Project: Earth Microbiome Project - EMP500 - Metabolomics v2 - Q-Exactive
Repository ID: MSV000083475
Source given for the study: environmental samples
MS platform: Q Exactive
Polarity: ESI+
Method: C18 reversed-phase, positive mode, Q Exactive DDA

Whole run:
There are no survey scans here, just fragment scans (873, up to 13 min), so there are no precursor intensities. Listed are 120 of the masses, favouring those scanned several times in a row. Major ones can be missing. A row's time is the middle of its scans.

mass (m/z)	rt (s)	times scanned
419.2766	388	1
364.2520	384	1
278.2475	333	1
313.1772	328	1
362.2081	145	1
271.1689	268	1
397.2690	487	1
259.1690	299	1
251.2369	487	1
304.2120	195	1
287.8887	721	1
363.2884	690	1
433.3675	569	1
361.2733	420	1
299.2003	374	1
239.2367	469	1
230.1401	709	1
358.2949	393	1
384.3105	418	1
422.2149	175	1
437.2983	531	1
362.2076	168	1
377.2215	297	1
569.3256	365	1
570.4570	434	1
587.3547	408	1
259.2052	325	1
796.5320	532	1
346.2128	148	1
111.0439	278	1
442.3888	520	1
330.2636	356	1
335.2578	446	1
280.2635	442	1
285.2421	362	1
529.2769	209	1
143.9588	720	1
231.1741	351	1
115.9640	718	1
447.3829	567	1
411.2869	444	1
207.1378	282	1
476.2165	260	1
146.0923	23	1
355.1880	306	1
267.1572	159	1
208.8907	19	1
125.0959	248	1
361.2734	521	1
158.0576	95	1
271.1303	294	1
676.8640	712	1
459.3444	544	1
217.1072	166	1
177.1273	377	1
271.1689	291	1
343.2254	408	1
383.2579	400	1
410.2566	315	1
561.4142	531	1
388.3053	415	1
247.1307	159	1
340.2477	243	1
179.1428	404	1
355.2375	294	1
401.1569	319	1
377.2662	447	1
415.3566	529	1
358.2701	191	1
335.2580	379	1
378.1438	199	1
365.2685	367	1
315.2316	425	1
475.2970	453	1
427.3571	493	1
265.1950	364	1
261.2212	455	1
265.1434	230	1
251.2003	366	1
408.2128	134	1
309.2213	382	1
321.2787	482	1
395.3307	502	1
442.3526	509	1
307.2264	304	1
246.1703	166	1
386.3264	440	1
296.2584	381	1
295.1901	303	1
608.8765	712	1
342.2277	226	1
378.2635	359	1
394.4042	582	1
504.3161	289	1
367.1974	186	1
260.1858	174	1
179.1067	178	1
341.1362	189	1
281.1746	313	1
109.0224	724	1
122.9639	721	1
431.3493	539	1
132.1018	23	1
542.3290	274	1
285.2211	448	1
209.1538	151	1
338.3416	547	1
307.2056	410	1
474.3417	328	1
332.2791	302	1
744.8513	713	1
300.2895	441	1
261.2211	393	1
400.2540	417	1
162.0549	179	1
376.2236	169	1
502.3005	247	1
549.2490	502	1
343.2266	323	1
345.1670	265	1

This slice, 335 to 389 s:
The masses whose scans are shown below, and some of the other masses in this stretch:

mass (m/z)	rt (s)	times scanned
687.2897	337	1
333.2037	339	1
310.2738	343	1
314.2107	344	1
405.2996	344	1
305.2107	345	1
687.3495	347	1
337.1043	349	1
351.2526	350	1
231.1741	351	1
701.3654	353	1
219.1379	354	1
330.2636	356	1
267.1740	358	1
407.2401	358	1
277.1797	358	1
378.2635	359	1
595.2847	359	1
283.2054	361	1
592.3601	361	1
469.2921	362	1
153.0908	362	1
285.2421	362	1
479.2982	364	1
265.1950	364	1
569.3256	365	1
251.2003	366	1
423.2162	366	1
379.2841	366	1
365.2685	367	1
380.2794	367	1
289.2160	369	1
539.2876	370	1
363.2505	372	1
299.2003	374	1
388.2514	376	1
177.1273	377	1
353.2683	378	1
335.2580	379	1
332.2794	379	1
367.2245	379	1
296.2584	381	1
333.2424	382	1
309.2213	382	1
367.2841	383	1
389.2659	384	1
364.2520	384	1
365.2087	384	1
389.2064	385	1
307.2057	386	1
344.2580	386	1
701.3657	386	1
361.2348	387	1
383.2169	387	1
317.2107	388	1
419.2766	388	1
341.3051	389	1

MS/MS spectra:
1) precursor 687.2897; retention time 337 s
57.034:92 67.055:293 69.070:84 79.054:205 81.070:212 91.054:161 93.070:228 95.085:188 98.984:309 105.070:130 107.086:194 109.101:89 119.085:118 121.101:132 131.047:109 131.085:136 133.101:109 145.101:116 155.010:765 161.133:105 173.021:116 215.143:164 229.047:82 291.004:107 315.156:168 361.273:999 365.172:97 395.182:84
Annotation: By mass alone: 145.101 C11H13+, 133.101 C10H13+, 131.085 C10H11+, 121.101 C9H13+, 119.085 C9H11+, 109.101 C8H13+, 107.086 C8H11+, 105.070 C8H9+, 95.085 C7H11+, 93.070 C7H9+, 91.054 C7H7+, 81.070 C6H9+, 79.054 C6H7+, 69.070 C5H9+, 67.055 C5H7+. Possible markers: 91.054 (benzyl or tropylium). Tentative formulas, best first: C34H49NaO11P+ 0.13.

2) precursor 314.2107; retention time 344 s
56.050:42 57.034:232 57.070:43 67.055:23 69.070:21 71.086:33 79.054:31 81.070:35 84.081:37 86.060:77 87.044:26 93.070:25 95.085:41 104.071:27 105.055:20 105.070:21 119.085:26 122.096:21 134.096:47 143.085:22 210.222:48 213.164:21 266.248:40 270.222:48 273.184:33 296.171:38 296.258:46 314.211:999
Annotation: Best ion formula, uncertain: C20H28NO2+. This ion alone may not settle the call.
Peak assignments: 314.211 = C20H28NO2+ precursor | 273.184 = C18H25O2+ | 270.222 = C19H28N+ | 213.164 = C16H21+ | 143.085 = C11H11+ | 134.096 = C9H12N+ | 122.096 = C8H12N+ | 119.085 = C9H11+ | 105.070 = C8H9+ | 104.071 = C4H10NO2+ | 95.085 = C7H11+ | 93.070 = C7H9+ | 87.044 = C4H7O2+ | 86.060 = C4H8NO+ | 84.081 = C5H10N+ | 81.070 = C6H9+ | 79.054 = C6H7+ | 71.086 = C5H11+ | 69.070 = C5H9+ | 67.055 = C5H7+ | 57.070 = C4H9+ | 57.034 = C3H5O+ | 56.050 = C3H6N+

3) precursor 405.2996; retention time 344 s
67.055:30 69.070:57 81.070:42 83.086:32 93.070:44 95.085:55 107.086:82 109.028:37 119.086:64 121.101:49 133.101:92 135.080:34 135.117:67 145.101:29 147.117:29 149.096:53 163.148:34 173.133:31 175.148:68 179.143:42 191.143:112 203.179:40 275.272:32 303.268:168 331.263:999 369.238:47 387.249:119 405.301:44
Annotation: Best ion formula, uncertain: C25H41O4+. A better scan would help confirm this.
Peak assignments: 405.301 = C25H41O4+ precursor | 331.263 = C22H35O2+ | 303.268 = C21H35O+ | 191.143 = C13H19O+ | 179.143 = C12H19O+ | 175.148 = C13H19+ | 149.096 = C10H13O+ | 135.117 = C10H15+ | 133.101 = C10H13+ | 121.101 = C9H13+ | 119.086 = C9H11+ | 107.086 = C8H11+ | 95.085 = C7H11+ | 93.070 = C7H9+ | 81.070 = C6H9+ | 69.070 = C5H9+

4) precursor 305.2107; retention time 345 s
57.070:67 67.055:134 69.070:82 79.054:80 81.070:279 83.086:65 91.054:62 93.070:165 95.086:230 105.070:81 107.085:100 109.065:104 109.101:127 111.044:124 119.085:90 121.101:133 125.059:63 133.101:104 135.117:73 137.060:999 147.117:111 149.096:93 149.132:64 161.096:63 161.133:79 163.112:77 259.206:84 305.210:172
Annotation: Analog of FA 18:4; mass difference +27.9949, +CO. Formula C19H28O3, [M+H]+. Treat the relationship as a lead only.
Peak assignments: 305.210 = C19H29O3+ precursor | 259.206 = C18H27O+ | 163.112 = C11H15O+ | 161.133 = C12H17+ | 161.096 = C11H13O+ | 149.132 = C11H17+ | 149.096 = C10H13O+ | 147.117 = C11H15+ | 137.060 = C8H9O2+ | 135.117 = C10H15+ | 133.101 = C10H13+ | 125.059 = C7H9O2+ | 121.101 = C9H13+ | 119.085 = C9H11+ | 111.044 = C6H7O2+ | 109.101 = C8H13+ | 109.065 = C7H9O+ | 107.085 = C8H11+ | 105.070 = C8H9+ | 95.086 = C7H11+ | 93.070 = C7H9+ | 91.054 = C7H7+ | 83.086 = C6H11+ | 81.070 = C6H9+ | 79.054 = C6H7+ | 69.070 = C5H9+ | 67.055 = C5H7+ | 57.070 = C4H9+

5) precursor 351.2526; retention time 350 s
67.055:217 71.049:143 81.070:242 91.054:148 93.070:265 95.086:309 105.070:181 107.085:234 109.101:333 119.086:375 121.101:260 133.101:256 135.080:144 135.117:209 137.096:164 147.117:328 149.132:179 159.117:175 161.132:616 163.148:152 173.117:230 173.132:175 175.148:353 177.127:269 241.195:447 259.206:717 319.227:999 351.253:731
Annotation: Likely formula C21H34O4 ([M+H]+, ion C21H35O4+).
Peak assignments: 351.253 = C21H35O4+ precursor | 319.227 = C20H31O3+ | 259.206 = C18H27O+ | 241.195 = C18H25+ | 177.127 = C12H17O+ | 175.148 = C13H19+ | 173.132 = C13H17+ | 173.117 = C9H17O3+ | 163.148 = C12H19+ | 161.132 = C12H17+ | 159.117 = C12H15+ | 149.132 = C11H17+ | 147.117 = C11H15+ | 137.096 = C9H13O+ | 135.117 = C10H15+ | 135.080 = C9H11O+ | 133.101 = C10H13+ | 121.101 = C9H13+ | 119.086 = C9H11+ | 109.101 = C8H13+ | 107.085 = C8H11+ | 105.070 = C8H9+ | 95.086 = C7H11+ | 93.070 = C7H9+ | 91.054 = C7H7+ | 81.070 = C6H9+ | 71.049 = C4H7O+ | 67.055 = C5H7+

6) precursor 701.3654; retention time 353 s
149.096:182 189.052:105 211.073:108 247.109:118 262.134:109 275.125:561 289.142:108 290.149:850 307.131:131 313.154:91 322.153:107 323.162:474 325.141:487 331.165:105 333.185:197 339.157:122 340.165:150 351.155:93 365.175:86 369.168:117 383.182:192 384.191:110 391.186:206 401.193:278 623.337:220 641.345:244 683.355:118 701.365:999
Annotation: Neutral losses: H2O to 683.355, C2H4O2 to 641.345. By mass alone: 149.096 C10H13O+. Tentative formulas, best first: C40H54NaO9+ 0.34.

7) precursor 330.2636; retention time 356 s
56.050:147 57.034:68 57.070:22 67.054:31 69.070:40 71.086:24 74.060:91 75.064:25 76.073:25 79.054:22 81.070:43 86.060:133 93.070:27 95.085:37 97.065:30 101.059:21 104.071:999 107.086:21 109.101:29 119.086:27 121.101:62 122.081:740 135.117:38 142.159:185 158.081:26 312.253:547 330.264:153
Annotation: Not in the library, but it fragments like FA 14:1 amide of homoserine offset by +2.0157 = +H2. Formula C18H35NO4, [M+H]+. The scaffold is a hypothesis.
Peak assignments: 330.264 = C18H36NO4+ precursor | 312.253 = C18H34NO3+ | 135.117 = C10H15+ | 122.081 = C4H12NO3+ | 121.101 = C9H13+ | 109.101 = C8H13+ | 107.086 = C8H11+ | 104.071 = C4H10NO2+ | 97.065 = C6H9O+ | 95.085 = C7H11+ | 93.070 = C7H9+ | 86.060 = C4H8NO+ | 81.070 = C6H9+ | 79.054 = C6H7+ | 74.060 = C3H8NO+ | 71.086 = C5H11+ | 69.070 = C5H9+ | 67.054 = C5H7+ | 57.070 = C4H9+ | 56.050 = C3H6N+

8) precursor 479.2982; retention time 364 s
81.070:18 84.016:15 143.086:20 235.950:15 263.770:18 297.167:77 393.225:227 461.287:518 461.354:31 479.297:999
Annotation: Likely formula C25H44O7 ([M+Na]+, ion C25H44NaO7+).
Peak assignments: 479.297 = C25H44NaO7+ precursor | 461.287 = C25H42NaO6+ | 393.225 = C20H34NaO6+ | 297.167 = C14H26NaO5+

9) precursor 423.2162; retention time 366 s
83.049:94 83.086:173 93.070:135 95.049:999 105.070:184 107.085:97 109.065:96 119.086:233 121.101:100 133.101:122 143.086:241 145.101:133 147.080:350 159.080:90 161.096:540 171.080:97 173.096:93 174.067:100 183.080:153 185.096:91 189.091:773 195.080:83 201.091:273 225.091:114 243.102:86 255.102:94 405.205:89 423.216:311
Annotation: Composition C26H31O5+; not identified further.
Peak assignments: 423.216 = C26H31O5+ precursor | 405.205 = C26H29O4+ | 255.102 = C16H15O3+ | 243.102 = C15H15O3+ | 225.091 = C15H13O2+ | 201.091 = C13H13O2+ | 195.080 = C14H11O+ | 189.091 = C12H13O2+ | 185.096 = C13H13O+ | 183.080 = C13H11O+ | 174.067 = C11H10O2+• | 173.096 = C12H13O+ | 171.080 = C12H11O+ | 161.096 = C11H13O+ | 159.080 = C11H11O+ | 147.080 = C10H11O+ | 145.101 = C11H13+ | 143.086 = C11H11+ | 133.101 = C10H13+ | 121.101 = C9H13+ | 119.086 = C9H11+ | 109.065 = C7H9O+ | 107.085 = C8H11+ | 105.070 = C8H9+ | 95.049 = C6H7O+ | 93.070 = C7H9+ | 83.086 = C6H11+ | 83.049 = C5H7O+

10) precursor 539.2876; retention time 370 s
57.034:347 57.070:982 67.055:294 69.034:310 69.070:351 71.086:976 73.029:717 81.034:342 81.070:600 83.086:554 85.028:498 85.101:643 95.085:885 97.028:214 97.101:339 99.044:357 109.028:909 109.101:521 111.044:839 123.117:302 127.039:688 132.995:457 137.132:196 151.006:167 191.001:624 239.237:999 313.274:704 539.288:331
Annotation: Composition C25H47O10S+; not identified further. This ion alone may not settle the call.
Peak assignments: 539.288 = C25H47O10S+ precursor | 313.274 = C19H37O3+ | 239.237 = C16H31O+ | 191.001 = C6H7O5S+ | 151.006 = C4H7O4S+ | 137.132 = C10H17+ | 132.995 = C4H5O3S+ | 127.039 = C6H7O3+ | 123.117 = C9H15+ | 111.044 = C6H7O2+ | 109.101 = C8H13+ | 109.028 = C6H5O2+ | 99.044 = C5H7O2+ | 97.101 = C7H13+ | 97.028 = C5H5O2+ | 95.085 = C7H11+ | 85.101 = C6H13+ | 85.028 = C4H5O2+ | 83.086 = C6H11+ | 81.070 = C6H9+ | 81.034 = C5H5O+ | 73.029 = C3H5O2+ | 71.086 = C5H11+ | 69.070 = C5H9+ | 69.034 = C4H5O+ | 67.055 = C5H7+ | 57.070 = C4H9+ | 57.034 = C3H5O+

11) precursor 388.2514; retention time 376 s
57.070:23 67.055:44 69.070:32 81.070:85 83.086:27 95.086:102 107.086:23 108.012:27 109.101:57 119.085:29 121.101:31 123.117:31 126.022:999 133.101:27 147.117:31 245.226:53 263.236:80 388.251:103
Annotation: Probably FA 18:2 amide of taurine, C20H37NO4S, as [M+H]+.
Peak assignments: 388.251 = C20H38NO4S+ precursor | 263.236 = C18H31O+ | 245.226 = C18H29+ | 126.022 = C2H8NO3S+ | 109.101 = C8H13+ | 95.086 = C7H11+ | 81.070 = C6H9+ | 67.055 = C5H7+

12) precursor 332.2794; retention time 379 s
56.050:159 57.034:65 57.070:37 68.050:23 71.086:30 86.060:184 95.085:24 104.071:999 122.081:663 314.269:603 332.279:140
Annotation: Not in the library, but it fragments like Thr-C14:0 (CCCCCCCCCCCCCC(=O)NC(C(=O)O)C(C)O) offset by +2.0157 = +H2. Formula C18H37NO4, [M+H]+. Treat the relationship as a lead only.
Peak assignments: 332.279 = C18H38NO4+ precursor | 314.269 = C18H36NO3+ | 122.081 = C4H12NO3+ | 104.071 = C4H10NO2+ | 95.085 = C7H11+ | 86.060 = C4H8NO+ | 71.086 = C5H11+ | 57.070 = C4H9+ | 56.050 = C3H6N+

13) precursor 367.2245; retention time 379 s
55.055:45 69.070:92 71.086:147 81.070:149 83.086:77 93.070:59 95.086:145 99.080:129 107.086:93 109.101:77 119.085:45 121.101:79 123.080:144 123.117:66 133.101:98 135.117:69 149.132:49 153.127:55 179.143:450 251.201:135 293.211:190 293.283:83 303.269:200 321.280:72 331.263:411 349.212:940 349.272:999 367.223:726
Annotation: By mass alone: 135.117 C10H15+, 133.101 C10H13+, 123.117 C9H15+, 123.080 C8H11O+, 121.101 C9H13+, 109.101 C8H13+, 107.086 C8H11+, 99.080 C6H11O+, 95.086 C7H11+, 93.070 C7H9+, 83.086 C6H11+, 81.070 C6H9+, 71.086 C5H11+, 69.070 C5H9+.

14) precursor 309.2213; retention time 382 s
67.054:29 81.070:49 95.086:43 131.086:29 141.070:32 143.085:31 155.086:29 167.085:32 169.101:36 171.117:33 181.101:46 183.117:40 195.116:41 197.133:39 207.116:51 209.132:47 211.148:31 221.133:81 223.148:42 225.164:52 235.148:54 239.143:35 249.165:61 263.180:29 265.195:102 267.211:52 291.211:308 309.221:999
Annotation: Best ion formula, uncertain: C22H29O+. A better scan would help confirm this.
Peak assignments: 309.221 = C22H29O+ precursor | 291.211 = C22H27+ | 267.211 = C20H27+ | 265.195 = C20H25+ | 263.180 = C20H23+ | 249.165 = C19H21+ | 239.143 = C17H19O+ | 235.148 = C18H19+ | 225.164 = C17H21+ | 223.148 = C17H19+ | 221.133 = C17H17+ | 211.148 = C16H19+ | 209.132 = C16H17+ | 207.116 = C16H15+ | 197.133 = C15H17+ | 195.116 = C15H15+ | 183.117 = C14H15+ | 181.101 = C14H13+ | 171.117 = C13H15+ | 169.101 = C13H13+ | 167.085 = C13H11+ | 155.086 = C12H11+ | 143.085 = C11H11+ | 141.070 = C11H9+ | 131.086 = C10H11+ | 95.086 = C7H11+ | 81.070 = C6H9+ | 67.054 = C5H7+

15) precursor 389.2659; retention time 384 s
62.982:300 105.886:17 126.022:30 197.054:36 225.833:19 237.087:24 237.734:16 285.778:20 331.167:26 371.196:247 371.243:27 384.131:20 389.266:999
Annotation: Composition C22H38NaO4+; not identified further. This ion alone may not settle the call.

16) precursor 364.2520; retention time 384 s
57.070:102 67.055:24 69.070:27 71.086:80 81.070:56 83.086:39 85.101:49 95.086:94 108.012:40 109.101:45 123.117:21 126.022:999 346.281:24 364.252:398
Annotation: Level 2: Tau-C16:0 | C18H37NO4S | [M+H]+ | CCCCCCCCCCCCCCCC(=O)NCCS(=O)(=O)O Chain, branch and double-bond positions are not determined.
Peak assignments: 364.252 = C18H38NO4S+ precursor | 126.022 = C2H8NO3S+ | 123.117 = C9H15+ | 109.101 = C8H13+ | 108.012 = C2H6NO2S+ | 95.086 = C7H11+ | 85.101 = C6H13+ | 83.086 = C6H11+ | 81.070 = C6H9+ | 71.086 = C5H11+ | 69.070 = C5H9+ | 67.055 = C5H7+ | 57.070 = C4H9+

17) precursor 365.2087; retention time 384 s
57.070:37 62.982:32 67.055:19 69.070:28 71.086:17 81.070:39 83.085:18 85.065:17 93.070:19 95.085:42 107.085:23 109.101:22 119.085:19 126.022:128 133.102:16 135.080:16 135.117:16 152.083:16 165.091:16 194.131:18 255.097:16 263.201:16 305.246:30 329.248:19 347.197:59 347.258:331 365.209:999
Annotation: Best ion formula, uncertain: C22H30NaO3+. A better scan would help confirm this.

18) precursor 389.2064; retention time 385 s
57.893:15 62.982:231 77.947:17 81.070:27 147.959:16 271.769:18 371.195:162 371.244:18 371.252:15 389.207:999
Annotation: Neutral losses: H2O to 371.195. By mass alone: 81.070 C6H9+.

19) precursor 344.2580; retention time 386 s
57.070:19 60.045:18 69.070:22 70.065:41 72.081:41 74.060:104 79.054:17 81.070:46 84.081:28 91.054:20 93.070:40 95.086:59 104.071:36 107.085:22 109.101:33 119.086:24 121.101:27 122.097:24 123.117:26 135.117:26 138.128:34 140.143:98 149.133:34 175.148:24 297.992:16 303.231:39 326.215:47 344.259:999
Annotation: Composition C22H34NO2+; not identified further.
Peak assignments: 344.259 = C22H34NO2+ precursor | 303.231 = C20H31O2+ | 175.148 = C13H19+ | 149.133 = C11H17+ | 140.143 = C9H18N+ | 138.128 = C9H16N+ | 135.117 = C10H15+ | 123.117 = C9H15+ | 122.097 = C8H12N+ | 121.101 = C9H13+ | 119.086 = C9H11+ | 109.101 = C8H13+ | 107.085 = C8H11+ | 104.071 = C4H10NO2+ | 95.086 = C7H11+ | 93.070 = C7H9+ | 91.054 = C7H7+ | 84.081 = C5H10N+ | 81.070 = C6H9+ | 79.054 = C6H7+ | 74.060 = C3H8NO+ | 72.081 = C4H10N+ | 70.065 = C4H8N+ | 69.070 = C5H9+ | 60.045 = C2H6NO+ | 57.070 = C4H9+

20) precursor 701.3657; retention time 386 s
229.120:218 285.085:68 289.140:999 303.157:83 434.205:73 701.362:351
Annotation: Tentative formulas, best first: C41H48F3N4O3+ 0.45.

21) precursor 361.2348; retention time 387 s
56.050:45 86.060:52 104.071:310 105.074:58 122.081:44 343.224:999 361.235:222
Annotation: Composition C20H34NaO4+; not identified further. A better scan would help confirm this.
Peak assignments: 361.235 = C20H34NaO4+ precursor | 343.224 = C20H32NaO3+

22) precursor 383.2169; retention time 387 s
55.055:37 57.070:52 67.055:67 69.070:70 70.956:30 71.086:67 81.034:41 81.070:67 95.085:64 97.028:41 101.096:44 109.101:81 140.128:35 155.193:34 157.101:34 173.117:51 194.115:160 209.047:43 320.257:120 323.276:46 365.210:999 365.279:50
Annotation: By mass alone: 173.117 C9H17O3+, 109.101 C8H13+, 95.085 C7H11+, 81.070 C6H9+, 71.086 C5H11+, 69.070 C5H9+, 67.055 C5H7+, 57.070 C4H9+.

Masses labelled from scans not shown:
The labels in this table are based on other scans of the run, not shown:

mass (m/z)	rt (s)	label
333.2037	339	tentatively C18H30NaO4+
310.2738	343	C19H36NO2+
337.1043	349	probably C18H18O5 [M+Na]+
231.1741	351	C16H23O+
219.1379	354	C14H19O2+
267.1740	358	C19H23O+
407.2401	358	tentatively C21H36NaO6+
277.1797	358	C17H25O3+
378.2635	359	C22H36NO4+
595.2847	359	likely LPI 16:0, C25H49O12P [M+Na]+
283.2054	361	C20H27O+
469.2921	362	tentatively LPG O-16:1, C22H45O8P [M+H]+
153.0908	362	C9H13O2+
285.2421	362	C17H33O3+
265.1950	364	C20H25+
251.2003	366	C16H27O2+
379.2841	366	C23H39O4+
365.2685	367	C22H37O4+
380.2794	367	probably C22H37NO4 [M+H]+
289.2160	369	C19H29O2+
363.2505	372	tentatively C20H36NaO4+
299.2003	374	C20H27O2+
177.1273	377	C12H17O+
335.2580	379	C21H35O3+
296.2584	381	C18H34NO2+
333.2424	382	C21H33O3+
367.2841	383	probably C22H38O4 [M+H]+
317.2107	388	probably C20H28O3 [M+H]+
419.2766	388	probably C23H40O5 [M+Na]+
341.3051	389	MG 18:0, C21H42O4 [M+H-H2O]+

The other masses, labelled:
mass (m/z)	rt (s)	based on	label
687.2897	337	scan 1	unlabelled
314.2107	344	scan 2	tentatively C20H28NO2+
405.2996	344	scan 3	tentatively C25H41O4+
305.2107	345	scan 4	probably C19H28O3 [M+H]+
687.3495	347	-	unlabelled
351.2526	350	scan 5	probably C21H34O4 [M+H]+
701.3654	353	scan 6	unlabelled
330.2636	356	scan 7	probably C18H35NO4 [M+H]+
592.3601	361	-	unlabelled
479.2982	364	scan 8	probably C25H44O7 [M+Na]+
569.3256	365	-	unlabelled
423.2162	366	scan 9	C26H31O5+
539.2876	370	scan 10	probably C25H47O10S+
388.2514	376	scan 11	likely FA 18:2 amide of taurine, C20H37NO4S [M+H]+
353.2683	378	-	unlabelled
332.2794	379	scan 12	probably C18H37NO4 [M+H]+
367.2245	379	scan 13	unlabelled
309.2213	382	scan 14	tentatively C22H29O+
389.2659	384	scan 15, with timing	probably [M+Na]+ of the molecule that gives 367.2841 (C22H38O4)
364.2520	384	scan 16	putatively Tau-C16:0 or an isomer, C18H37NO4S [M+H]+
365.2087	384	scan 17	tentatively C22H30NaO3+
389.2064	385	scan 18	unlabelled
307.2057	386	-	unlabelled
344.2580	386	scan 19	C22H34NO2+
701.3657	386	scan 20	unlabelled
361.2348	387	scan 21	probably C20H34NaO4+
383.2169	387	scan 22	unlabelled

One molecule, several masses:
- At 383 s, 2 masses probably come from one molecule, C22H38O4: 367.2841 [M+H]+ and 389.2659 [M+Na]+.